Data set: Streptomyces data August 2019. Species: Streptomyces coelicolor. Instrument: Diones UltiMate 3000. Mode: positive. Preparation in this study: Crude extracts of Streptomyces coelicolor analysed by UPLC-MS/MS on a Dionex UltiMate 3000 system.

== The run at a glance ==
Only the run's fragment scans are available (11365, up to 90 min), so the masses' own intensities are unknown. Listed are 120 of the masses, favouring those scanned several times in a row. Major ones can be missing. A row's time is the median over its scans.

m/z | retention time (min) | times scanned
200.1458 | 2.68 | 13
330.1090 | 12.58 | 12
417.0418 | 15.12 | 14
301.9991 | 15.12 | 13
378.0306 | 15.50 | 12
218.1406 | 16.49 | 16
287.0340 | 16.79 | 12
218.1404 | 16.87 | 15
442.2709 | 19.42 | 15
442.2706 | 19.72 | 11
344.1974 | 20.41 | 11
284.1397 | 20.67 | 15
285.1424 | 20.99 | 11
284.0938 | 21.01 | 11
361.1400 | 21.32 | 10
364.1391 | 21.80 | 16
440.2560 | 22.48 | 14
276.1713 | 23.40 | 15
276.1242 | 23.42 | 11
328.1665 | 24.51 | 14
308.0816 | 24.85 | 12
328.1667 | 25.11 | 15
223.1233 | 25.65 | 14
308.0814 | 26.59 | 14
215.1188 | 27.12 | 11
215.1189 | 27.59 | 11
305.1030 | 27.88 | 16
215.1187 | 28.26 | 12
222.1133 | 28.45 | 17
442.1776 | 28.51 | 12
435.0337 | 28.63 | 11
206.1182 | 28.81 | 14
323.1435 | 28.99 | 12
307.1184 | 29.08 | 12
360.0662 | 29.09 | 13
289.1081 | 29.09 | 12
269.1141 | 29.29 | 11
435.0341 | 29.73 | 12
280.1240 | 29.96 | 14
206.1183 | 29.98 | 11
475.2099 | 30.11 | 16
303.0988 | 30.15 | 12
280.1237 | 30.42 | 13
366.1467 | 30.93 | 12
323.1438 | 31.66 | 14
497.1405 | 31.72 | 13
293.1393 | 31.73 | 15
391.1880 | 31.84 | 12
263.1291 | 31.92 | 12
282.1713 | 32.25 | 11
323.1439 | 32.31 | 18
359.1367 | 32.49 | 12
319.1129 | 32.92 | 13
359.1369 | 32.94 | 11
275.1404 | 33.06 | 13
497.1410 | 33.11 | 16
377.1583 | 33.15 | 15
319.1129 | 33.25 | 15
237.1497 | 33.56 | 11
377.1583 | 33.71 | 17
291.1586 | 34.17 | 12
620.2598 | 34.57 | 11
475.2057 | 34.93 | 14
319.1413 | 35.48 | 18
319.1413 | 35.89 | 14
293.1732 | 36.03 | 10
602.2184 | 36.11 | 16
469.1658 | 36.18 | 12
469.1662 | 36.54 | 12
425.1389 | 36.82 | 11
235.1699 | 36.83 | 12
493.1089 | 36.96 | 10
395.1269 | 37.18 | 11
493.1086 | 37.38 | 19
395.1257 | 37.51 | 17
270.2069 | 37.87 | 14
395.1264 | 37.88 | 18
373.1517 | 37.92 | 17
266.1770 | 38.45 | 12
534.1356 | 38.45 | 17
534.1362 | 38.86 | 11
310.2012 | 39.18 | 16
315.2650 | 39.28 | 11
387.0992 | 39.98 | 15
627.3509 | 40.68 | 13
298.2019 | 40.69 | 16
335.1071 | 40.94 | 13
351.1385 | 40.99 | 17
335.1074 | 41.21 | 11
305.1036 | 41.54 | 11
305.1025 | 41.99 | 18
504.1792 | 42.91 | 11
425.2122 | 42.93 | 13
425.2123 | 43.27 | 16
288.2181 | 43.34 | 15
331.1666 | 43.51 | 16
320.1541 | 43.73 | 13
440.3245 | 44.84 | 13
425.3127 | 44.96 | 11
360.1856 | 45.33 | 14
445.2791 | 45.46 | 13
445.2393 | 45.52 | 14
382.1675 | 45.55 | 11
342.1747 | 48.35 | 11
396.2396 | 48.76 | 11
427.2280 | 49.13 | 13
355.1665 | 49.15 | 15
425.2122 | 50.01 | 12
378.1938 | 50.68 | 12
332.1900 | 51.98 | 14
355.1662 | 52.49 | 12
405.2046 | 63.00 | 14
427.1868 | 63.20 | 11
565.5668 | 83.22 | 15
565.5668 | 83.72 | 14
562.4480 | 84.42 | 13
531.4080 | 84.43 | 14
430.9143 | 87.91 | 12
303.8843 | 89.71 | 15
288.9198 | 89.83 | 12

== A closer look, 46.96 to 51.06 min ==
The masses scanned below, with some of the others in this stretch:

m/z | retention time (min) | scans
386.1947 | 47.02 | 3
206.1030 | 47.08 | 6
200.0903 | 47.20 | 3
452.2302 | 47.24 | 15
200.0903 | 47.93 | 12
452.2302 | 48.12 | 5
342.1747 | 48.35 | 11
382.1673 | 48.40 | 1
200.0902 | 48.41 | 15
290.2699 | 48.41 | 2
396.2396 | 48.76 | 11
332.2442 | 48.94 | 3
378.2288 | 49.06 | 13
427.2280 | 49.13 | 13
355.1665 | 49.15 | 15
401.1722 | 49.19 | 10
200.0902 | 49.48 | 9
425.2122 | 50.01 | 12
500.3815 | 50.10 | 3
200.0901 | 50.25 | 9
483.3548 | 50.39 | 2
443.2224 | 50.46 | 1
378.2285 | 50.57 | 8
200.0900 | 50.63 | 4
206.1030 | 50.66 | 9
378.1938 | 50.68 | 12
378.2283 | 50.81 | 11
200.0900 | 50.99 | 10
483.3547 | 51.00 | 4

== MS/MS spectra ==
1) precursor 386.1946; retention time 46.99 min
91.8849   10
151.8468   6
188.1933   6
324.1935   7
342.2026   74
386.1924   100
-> Tentative composition C20H29NNaO5+. (p = 0.61).
Peaks: 386.1924: C20H29NNaO5+ precursor; 342.2026: C19H29NNaO3+; 324.1935: C19H27NNaO2+

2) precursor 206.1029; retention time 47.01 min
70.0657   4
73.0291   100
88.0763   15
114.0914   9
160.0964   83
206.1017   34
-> C8H16NO5+; most likely C8H15NO5 as [M+H]+. No structure assigned. (p = 0.89).
Peaks: 206.1017: C8H16NO5+ precursor; 160.0964: C7H14NO3+; 114.0914: C6H12NO+; 88.0763: C4H10NO+; 73.0291: C3H5O2+
Ranked candidates for C8H15NO5 [M+H]+: O=COCCN(CCO)CCOC=O (in silico), p=12%; something else, p=88%

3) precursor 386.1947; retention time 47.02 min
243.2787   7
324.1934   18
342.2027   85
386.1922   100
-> Tentative composition C20H29NNaO5+. (p = 0.61).
Peaks: 386.1922: C20H29NNaO5+ precursor; 342.2027: C19H29NNaO3+; 324.1934: C19H27NNaO2+

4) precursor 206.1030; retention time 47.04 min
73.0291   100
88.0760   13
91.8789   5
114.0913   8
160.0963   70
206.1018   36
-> C8H16NO5+; most likely C8H15NO5 as [M+H]+. No structure assigned. (p = 0.89). Likely class: Carboxylic acids and derivatives.
Peaks: 206.1018: C8H16NO5+ precursor; 160.0963: C7H14NO3+; 114.0913: C6H12NO+; 88.0760: C4H10NO+; 73.0291: C3H5O2+
Ranked candidates for C8H15NO5 [M+H]+: O=COCCN(CCO)CCOC=O (in silico), p=12%; something else, p=88%

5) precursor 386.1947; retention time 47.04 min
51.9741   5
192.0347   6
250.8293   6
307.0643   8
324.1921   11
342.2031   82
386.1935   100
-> C20H29NNaO5+; most likely C20H29NO5 as [M+Na]+. No structure assigned. This ion alone may not settle the call. (p = 0.83).
Peaks: 386.1935: C20H29NNaO5+ precursor; 342.2031: C19H29NNaO3+; 324.1921: C19H27NNaO2+

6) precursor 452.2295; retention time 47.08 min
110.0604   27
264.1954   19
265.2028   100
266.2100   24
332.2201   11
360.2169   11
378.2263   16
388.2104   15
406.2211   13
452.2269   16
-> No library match. Candidate ion formulas, none certain: C23H34NO8+, score 0.48. Mass differences fit CH2O2 to 406.2211, CH2O2 + H2O to 388.2104, C2H2O3 to 378.2263.

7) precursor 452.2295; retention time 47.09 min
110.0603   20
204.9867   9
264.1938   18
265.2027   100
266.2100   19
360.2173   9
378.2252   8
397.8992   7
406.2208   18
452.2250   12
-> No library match. Candidate ion formulas, none certain: C23H34NO8+, score 0.50. If C23H34NO8+: assigned ions: 406.2208 C22H32NO6+, 378.2252 C21H32NO5+, 360.2173 C21H30NO4+, 266.2100 C16H28NO2+, 264.1938 C16H26NO2+, 110.0603 C6H8NO+. Mass differences fit CH2O2 to 406.2208.

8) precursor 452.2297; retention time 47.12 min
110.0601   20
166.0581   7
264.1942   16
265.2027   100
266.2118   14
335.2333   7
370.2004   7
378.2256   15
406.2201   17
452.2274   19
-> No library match. No confident formula. Mass differences fit CH2O2 to 406.2201, C2H2O3 to 378.2256.

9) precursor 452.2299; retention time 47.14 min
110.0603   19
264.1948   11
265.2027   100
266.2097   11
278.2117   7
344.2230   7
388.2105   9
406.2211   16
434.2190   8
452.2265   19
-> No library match. Candidate ion formulas, none certain: C23H34NO8+, score 0.75. If right, neutral C23H33NO8, [M+H]+. If C23H34NO8+: fragment formulas: 434.2190 C23H32NO7+, 406.2211 C22H32NO6+, 388.2105 C22H30NO5+, 344.2230 C21H30NO3+, 278.2117 C17H28NO2+, 266.2097 C16H28NO2+, 264.1948 C16H26NO2+, 110.0603 C6H8NO+. Mass differences fit CH2O2 to 406.2211.

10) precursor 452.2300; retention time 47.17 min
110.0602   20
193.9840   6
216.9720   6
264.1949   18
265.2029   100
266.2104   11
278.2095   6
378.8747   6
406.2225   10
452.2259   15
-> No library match. Candidate ion formulas, none certain: C18H39NNaO8S+, score 0.56; C23H34NO8+, score 0.39. If right, neutral C18H39NO8S, [M+Na]+. If C18H39NNaO8S+: fragment formulas: 406.2225 C17H37NNaO6S+, 110.0602 C6H8NO+.

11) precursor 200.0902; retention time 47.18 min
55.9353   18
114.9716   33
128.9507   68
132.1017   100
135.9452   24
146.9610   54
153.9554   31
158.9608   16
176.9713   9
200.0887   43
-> Reads as inorganic or metal-containing ion. (p = 0.80)

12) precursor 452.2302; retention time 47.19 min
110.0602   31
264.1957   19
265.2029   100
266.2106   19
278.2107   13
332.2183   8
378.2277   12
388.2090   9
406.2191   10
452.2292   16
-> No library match. Candidate ion formulas, none certain: C23H34NO8+, score 0.16. Mass differences fit C2H2O3 to 378.2277.

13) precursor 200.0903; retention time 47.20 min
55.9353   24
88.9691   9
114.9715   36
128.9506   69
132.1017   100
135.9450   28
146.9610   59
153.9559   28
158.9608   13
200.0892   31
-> Reads as inorganic or metal-containing ion. (p = 0.80)

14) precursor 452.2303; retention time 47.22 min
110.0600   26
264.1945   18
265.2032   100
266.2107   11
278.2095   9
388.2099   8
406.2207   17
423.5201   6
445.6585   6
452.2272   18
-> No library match. Candidate ion formulas, none certain: C23H34NO8+, score 0.21. Mass differences fit CH2O2 to 406.2207.

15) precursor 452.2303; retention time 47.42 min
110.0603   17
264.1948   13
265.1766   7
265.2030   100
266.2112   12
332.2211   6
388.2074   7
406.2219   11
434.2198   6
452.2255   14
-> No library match. Candidate ion formulas, none certain: C23H34NO8+, score 0.72. If right, neutral C23H33NO8, [M+H]+. If C23H34NO8+: assigned ions: 434.2198 C23H32NO7+, 406.2219 C22H32NO6+, 332.2211 C20H30NO3+, 266.2112 C16H28NO2+, 264.1948 C16H26NO2+, 110.0603 C6H8NO+. Mass differences fit CH2O2 to 406.2219.

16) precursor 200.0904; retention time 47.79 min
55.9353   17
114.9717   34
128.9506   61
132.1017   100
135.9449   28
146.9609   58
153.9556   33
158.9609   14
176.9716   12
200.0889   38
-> Reads as inorganic or metal-containing ion. (p = 0.80)

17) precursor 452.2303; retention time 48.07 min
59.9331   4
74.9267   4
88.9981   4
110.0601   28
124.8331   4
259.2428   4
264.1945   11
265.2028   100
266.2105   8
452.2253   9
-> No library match. Candidate ion formulas, none certain: C23H34NO8+, score 0.23.

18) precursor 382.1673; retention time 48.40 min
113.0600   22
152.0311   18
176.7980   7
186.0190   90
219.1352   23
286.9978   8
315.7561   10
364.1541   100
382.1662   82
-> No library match. Candidate ion formulas, none certain: C13H29NNaO10+, score 0.15; C17H29NNaO5S+, score 0.09. Mass differences fit H2O to 364.1541.

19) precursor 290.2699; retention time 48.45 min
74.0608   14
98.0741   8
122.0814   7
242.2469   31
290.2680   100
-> C16H36NO3+; most likely C16H35NO3 as [M+H]+. No structure assigned. (p = 0.77).
Peaks: 290.2680: C16H36NO3+ precursor; 242.2469: C15H32NO+; 122.0814: C4H12NO3+; 74.0608: C3H8NO+
Ranked candidates for C16H36NO3 [M]+: dodecyl-hydroxy-bis(2-hydroxyethyl)azanium, CCCCCCCCCCCC[N+](O)(CCO)CCO, p=10%; something else, p=90%

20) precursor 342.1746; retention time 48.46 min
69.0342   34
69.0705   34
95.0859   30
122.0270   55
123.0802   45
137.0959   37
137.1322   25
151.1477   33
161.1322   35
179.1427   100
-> C17H28NO4S+; most likely C17H27NO4S as [M+H]+. No structure assigned. (p = 0.93).
Peaks: 179.1427: C12H19O+; 161.1322: C12H17+; 151.1477: C11H19+; 137.1322: C10H17+; 137.0959: C9H13O+; 123.0802: C8H11O+; 122.0270: C3H8NO2S+; 95.0859: C7H11+; 69.0705: C5H9+; 69.0342: C4H5O+

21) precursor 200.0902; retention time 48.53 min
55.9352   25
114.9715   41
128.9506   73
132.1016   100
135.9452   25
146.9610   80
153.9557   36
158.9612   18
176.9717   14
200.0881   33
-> Reads as inorganic or metal-containing ion. (p = 0.80)

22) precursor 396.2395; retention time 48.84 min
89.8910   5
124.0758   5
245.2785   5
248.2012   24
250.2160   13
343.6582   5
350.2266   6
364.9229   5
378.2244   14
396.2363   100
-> The ion is C21H34NO6+. This ion alone may not settle the call. (p = 0.92).
Peaks: 396.2363: C21H34NO6+ precursor; 378.2244: C21H32NO5+; 250.2160: C16H28NO+; 248.2012: C16H26NO+; 124.0758: C7H10NO+

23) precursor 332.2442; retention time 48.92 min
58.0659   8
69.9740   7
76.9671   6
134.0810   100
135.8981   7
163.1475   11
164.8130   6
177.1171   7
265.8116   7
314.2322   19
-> The ion is C17H34NO5+. (p = 0.97).
Peaks: 314.2322: C17H32NO4+; 163.1475: C12H19+; 134.0810: C5H12NO3+; 58.0659: C3H8N+

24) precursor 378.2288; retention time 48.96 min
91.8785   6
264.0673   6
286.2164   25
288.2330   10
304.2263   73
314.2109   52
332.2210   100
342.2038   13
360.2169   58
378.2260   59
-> C21H32NO5+; most likely C21H31NO5 as [M+H]+. No structure assigned. (p = 0.89).
Peaks: 378.2260: C21H32NO5+ precursor; 360.2169: C21H30NO4+; 342.2038: C21H28NO3+; 332.2210: C20H30NO3+; 314.2109: C20H28NO2+; 304.2263: C19H30NO2+; 288.2330: C19H30NO+; 286.2164: C19H28NO+

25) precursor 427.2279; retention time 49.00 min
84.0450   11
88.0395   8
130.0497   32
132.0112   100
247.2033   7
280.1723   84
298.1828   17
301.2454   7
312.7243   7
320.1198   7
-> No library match. Candidate ion formulas, none certain: C21H35N2O5S+, score 0.23. Mass differences fit C5H7NO3 to 298.1828. Low-mass fragments fit 130.0497 C5H8NO3+, 88.0395 C3H6NO2+, 84.0450 C4H6NO+.

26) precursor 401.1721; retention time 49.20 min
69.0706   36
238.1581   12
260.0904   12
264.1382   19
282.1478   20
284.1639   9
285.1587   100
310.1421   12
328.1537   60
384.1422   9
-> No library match. Candidate ion formulas, none certain: C21H25N2O6+, score 0.73. If right, neutral C21H24N2O6, [M+H]+. If C21H25N2O6+: fragment formulas: 384.1422 C21H22NO6+, 328.1537 C19H22NO4+, 310.1421 C19H20NO3+, 285.1587 C17H21N2O2+, 284.1639 C18H22NO2+, 282.1478 C18H20NO2+, 264.1382 C18H18NO+, 260.0904 C14H14NO4+, 238.1581 C17H20N+, 69.0706 C5H9+.

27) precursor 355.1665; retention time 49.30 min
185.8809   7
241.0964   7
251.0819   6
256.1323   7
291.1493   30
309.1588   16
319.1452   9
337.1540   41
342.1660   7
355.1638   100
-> C20H23N2O4+; most likely C20H22N2O4 as [M+H]+. No structure assigned. (p = 0.76).
Peaks: 355.1638: C20H23N2O4+ precursor; 337.1540: C20H21N2O3+; 319.1452: C20H19N2O2+; 309.1588: C19H21N2O2+; 291.1493: C19H19N2O+; 256.1323: C16H18NO2+; 251.0819: C15H11N2O2+; 241.0964: C14H13N2O2+

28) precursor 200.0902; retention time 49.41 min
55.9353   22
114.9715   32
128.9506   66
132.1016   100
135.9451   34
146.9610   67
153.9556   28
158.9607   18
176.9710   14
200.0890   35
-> Reads as inorganic or metal-containing ion. (p = 0.80)

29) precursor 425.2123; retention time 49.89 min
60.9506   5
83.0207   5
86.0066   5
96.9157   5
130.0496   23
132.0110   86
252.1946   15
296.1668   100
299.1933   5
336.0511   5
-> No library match. Candidate ion formulas, none certain: C21H33N2O5S+, score 0.15. Mass differences fit C5H7NO3 to 296.1668.

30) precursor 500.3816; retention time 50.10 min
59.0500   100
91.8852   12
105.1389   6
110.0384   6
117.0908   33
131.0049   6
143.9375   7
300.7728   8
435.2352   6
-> Likely PPG (8), CC(O)COC(C)COC(C)COC(C)COC(C)COC(C)COC(C)COC(C)CO (C24H50O9, [M+NH4]+). (p = 0.76).
Peaks: 117.0908: C6H13O2+; 59.0500: C3H7O+
Ranked candidates for C24H50O9 [M+NH4]+: PPG (8), CC(O)COC(C)COC(C)COC(C)COC(C)COC(C)COC(C)COC(C)CO, p=76%; something else, p=24%

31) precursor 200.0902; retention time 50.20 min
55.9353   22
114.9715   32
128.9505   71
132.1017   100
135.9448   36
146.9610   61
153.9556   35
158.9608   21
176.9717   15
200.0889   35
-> Reads as inorganic or metal-containing ion. (p = 0.80)

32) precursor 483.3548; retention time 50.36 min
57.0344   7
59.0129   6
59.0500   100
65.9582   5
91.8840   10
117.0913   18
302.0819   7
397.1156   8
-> Likely PPG (8), CC(O)COC(C)COC(C)COC(C)COC(C)COC(C)COC(C)COC(C)CO or a close isomer (C24H50O9, [M+H]+). (p = 0.75). Likely class: Organooxygen compounds.
Peaks: 117.0913: C6H13O2+; 59.0500: C3H7O+; 59.0129: C2H3O2+; 57.0344: C3H5O+
Ranked candidates for C24H50O9 [M+H]+: PPG (8), CC(O)COC(C)COC(C)COC(C)COC(C)COC(C)COC(C)COC(C)CO, p=20%; CC(O)COC(C)COC(C)COC(C)COCC(C)OCC(C)OCC(C)OCC(C)O, p=6%; something else, p=74%

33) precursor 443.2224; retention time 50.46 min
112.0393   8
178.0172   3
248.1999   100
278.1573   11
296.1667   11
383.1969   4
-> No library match. Candidate ion formulas, none certain: C21H35N2O6S+, score 0.21. Low-mass fragments fit 112.0393 C5H6NO2+.

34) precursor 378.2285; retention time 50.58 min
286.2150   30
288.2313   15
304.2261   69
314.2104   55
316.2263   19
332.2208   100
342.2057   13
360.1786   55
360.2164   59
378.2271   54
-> C21H32NO5+; most likely C21H31NO5 as [M+H]+. No structure assigned. (p = 0.88).
Peaks: 378.2271: C21H32NO5+ precursor; 360.2164: C21H30NO4+; 342.2057: C21H28NO3+; 332.2208: C20H30NO3+; 316.2263: C20H30NO2+; 314.2104: C20H28NO2+; 304.2261: C19H30NO2+; 288.2313: C19H30NO+; 286.2150: C19H28NO+

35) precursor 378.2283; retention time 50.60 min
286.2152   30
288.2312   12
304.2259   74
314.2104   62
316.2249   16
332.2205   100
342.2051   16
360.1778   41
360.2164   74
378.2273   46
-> C21H32NO5+; most likely C21H31NO5 as [M+H]+. No structure assigned. (p = 0.89).
Peaks: 378.2273: C21H32NO5+ precursor; 360.2164: C21H30NO4+; 342.2051: C21H28NO3+; 332.2205: C20H30NO3+; 316.2249: C20H30NO2+; 314.2104: C20H28NO2+; 304.2259: C19H30NO2+; 288.2312: C19H30NO+; 286.2152: C19H28NO+

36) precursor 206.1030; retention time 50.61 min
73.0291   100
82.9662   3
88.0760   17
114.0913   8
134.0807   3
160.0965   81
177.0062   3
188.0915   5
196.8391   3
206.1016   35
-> C8H16NO5+; most likely C8H15NO5 as [M+H]+. No structure assigned. (p = 0.89).
Peaks: 206.1016: C8H16NO5+ precursor; 188.0915: C8H14NO4+; 160.0965: C7H14NO3+; 114.0913: C6H12NO+; 88.0760: C4H10NO+; 73.0291: C3H5O2+
Ranked candidates for C8H15NO5 [M+H]+: O=COCCN(CCO)CCOC=O (in silico), p=12%; something else, p=88%

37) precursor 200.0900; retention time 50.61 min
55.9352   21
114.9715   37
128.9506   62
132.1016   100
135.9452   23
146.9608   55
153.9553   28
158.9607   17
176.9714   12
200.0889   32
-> Reads as inorganic or metal-containing ion. (p = 0.80)

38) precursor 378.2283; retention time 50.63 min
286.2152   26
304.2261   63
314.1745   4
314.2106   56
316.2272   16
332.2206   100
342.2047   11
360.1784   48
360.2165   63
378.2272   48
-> C21H32NO5+; most likely C21H31NO5 as [M+H]+. No structure assigned. (p = 0.89).
Peaks: 378.2272: C21H32NO5+ precursor; 360.2165: C21H30NO4+; 342.2047: C21H28NO3+; 332.2206: C20H30NO3+; 316.2272: C20H30NO2+; 314.2106: C20H28NO2+; 314.1745: C19H24NO3+; 304.2261: C19H30NO2+; 286.2152: C19H28NO+

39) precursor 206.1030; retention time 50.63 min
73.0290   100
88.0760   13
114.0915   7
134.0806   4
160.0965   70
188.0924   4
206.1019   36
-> C8H16NO5+; most likely C8H15NO5 as [M+H]+. No structure assigned. (p = 0.89).
Peaks: 206.1019: C8H16NO5+ precursor; 188.0924: C8H14NO4+; 160.0965: C7H14NO3+; 134.0806: C5H12NO3+; 114.0915: C6H12NO+; 88.0760: C4H10NO+; 73.0290: C3H5O2+
Ranked candidates for C8H15NO5 [M+H]+: O=COCCN(CCO)CCOC=O (in silico), p=12%; something else, p=88%

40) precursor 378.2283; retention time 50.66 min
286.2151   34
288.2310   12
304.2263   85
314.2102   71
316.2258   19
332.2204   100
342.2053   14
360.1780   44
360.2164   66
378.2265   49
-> C21H32NO5+; most likely C21H31NO5 as [M+H]+. No structure assigned. (p = 0.89).
Peaks: 378.2265: C21H32NO5+ precursor; 360.2164: C21H30NO4+; 342.2053: C21H28NO3+; 332.2204: C20H30NO3+; 316.2258: C20H30NO2+; 314.2102: C20H28NO2+; 304.2263: C19H30NO2+; 288.2310: C19H30NO+; 286.2151: C19H28NO+

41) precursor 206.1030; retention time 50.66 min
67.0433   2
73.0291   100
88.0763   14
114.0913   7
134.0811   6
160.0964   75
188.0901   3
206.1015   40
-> C8H16NO5+; most likely C8H15NO5 as [M+H]+. No structure assigned. (p = 0.89).
Peaks: 206.1015: C8H16NO5+ precursor; 160.0964: C7H14NO3+; 134.0811: C5H12NO3+; 114.0913: C6H12NO+; 88.0763: C4H10NO+; 73.0291: C3H5O2+
Ranked candidates for C8H15NO5 [M+H]+: O=COCCN(CCO)CCOC=O (in silico), p=12%; something else, p=88%

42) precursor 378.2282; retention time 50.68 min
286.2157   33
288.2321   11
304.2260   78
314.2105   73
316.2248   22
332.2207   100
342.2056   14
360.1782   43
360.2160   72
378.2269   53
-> C21H32NO5+; most likely C21H31NO5 as [M+H]+. No structure assigned. (p = 0.88).
Peaks: 378.2269: C21H32NO5+ precursor; 360.2160: C21H30NO4+; 342.2056: C21H28NO3+; 332.2207: C20H30NO3+; 316.2248: C20H30NO2+; 314.2105: C20H28NO2+; 304.2260: C19H30NO2+; 288.2321: C19H30NO+; 286.2157: C19H28NO+

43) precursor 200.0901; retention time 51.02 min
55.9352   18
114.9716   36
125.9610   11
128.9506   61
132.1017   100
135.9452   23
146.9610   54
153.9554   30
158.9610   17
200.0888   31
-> Reads as inorganic or metal-containing ion. (p = 0.80)

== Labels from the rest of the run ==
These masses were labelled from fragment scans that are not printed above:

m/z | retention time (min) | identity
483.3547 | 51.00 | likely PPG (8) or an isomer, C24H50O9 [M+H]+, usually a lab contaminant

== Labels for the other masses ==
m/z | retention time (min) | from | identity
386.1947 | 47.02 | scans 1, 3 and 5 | probably C20H29NO5 [M+Na]+
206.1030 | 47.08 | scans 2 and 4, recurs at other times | probably C8H15NO5 [M+H]+ (perhaps background, or a peak's tail)
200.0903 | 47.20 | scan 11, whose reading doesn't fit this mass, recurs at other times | unassigned (perhaps background, or a peak's tail)
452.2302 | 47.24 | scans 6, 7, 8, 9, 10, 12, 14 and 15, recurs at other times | unassigned (perhaps background, or a peak's tail)
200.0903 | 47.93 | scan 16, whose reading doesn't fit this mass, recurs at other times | unassigned (perhaps background, or a peak's tail)
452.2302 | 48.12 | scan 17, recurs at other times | unassigned (perhaps background, or a peak's tail)
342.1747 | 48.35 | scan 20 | probably C17H27NO4S [M+H]+
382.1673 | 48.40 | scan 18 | unassigned
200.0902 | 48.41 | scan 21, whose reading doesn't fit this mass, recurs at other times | unassigned (perhaps background, or a peak's tail)
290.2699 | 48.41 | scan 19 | probably C16H35NO3 [M+H]+
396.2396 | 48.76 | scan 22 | probably C21H34NO6+
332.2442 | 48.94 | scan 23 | C17H34NO5+
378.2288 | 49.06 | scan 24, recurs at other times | probably C21H31NO5 [M+H]+ (perhaps background, or a peak's tail)
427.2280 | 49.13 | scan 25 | unassigned
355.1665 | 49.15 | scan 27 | probably C20H22N2O4 [M+H]+
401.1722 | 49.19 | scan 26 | unassigned
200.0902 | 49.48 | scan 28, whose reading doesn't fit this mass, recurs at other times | unassigned (perhaps background, or a peak's tail)
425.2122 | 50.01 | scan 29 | unassigned
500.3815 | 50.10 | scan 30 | likely PPG (8), C24H50O9 [M+NH4]+, usually a lab contaminant
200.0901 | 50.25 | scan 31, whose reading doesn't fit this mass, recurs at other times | unassigned (perhaps background, or a peak's tail)
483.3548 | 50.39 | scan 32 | likely PPG (8) or an isomer, C24H50O9 [M+H]+, usually a lab contaminant
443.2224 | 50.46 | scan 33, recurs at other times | unassigned (perhaps background, or a peak's tail)
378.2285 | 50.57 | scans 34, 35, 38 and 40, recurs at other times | probably C21H31NO5 [M+H]+ (perhaps background, or a peak's tail)
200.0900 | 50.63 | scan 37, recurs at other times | probably an inorganic or metal-containing ion (perhaps background, or a peak's tail)
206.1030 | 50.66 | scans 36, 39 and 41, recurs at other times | probably C8H15NO5 [M+H]+ (perhaps background, or a peak's tail)
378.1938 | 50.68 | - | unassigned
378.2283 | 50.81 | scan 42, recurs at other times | probably C21H31NO5 [M+H]+ (perhaps background, or a peak's tail)
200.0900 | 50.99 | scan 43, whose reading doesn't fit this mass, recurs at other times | unassigned (perhaps background, or a peak's tail)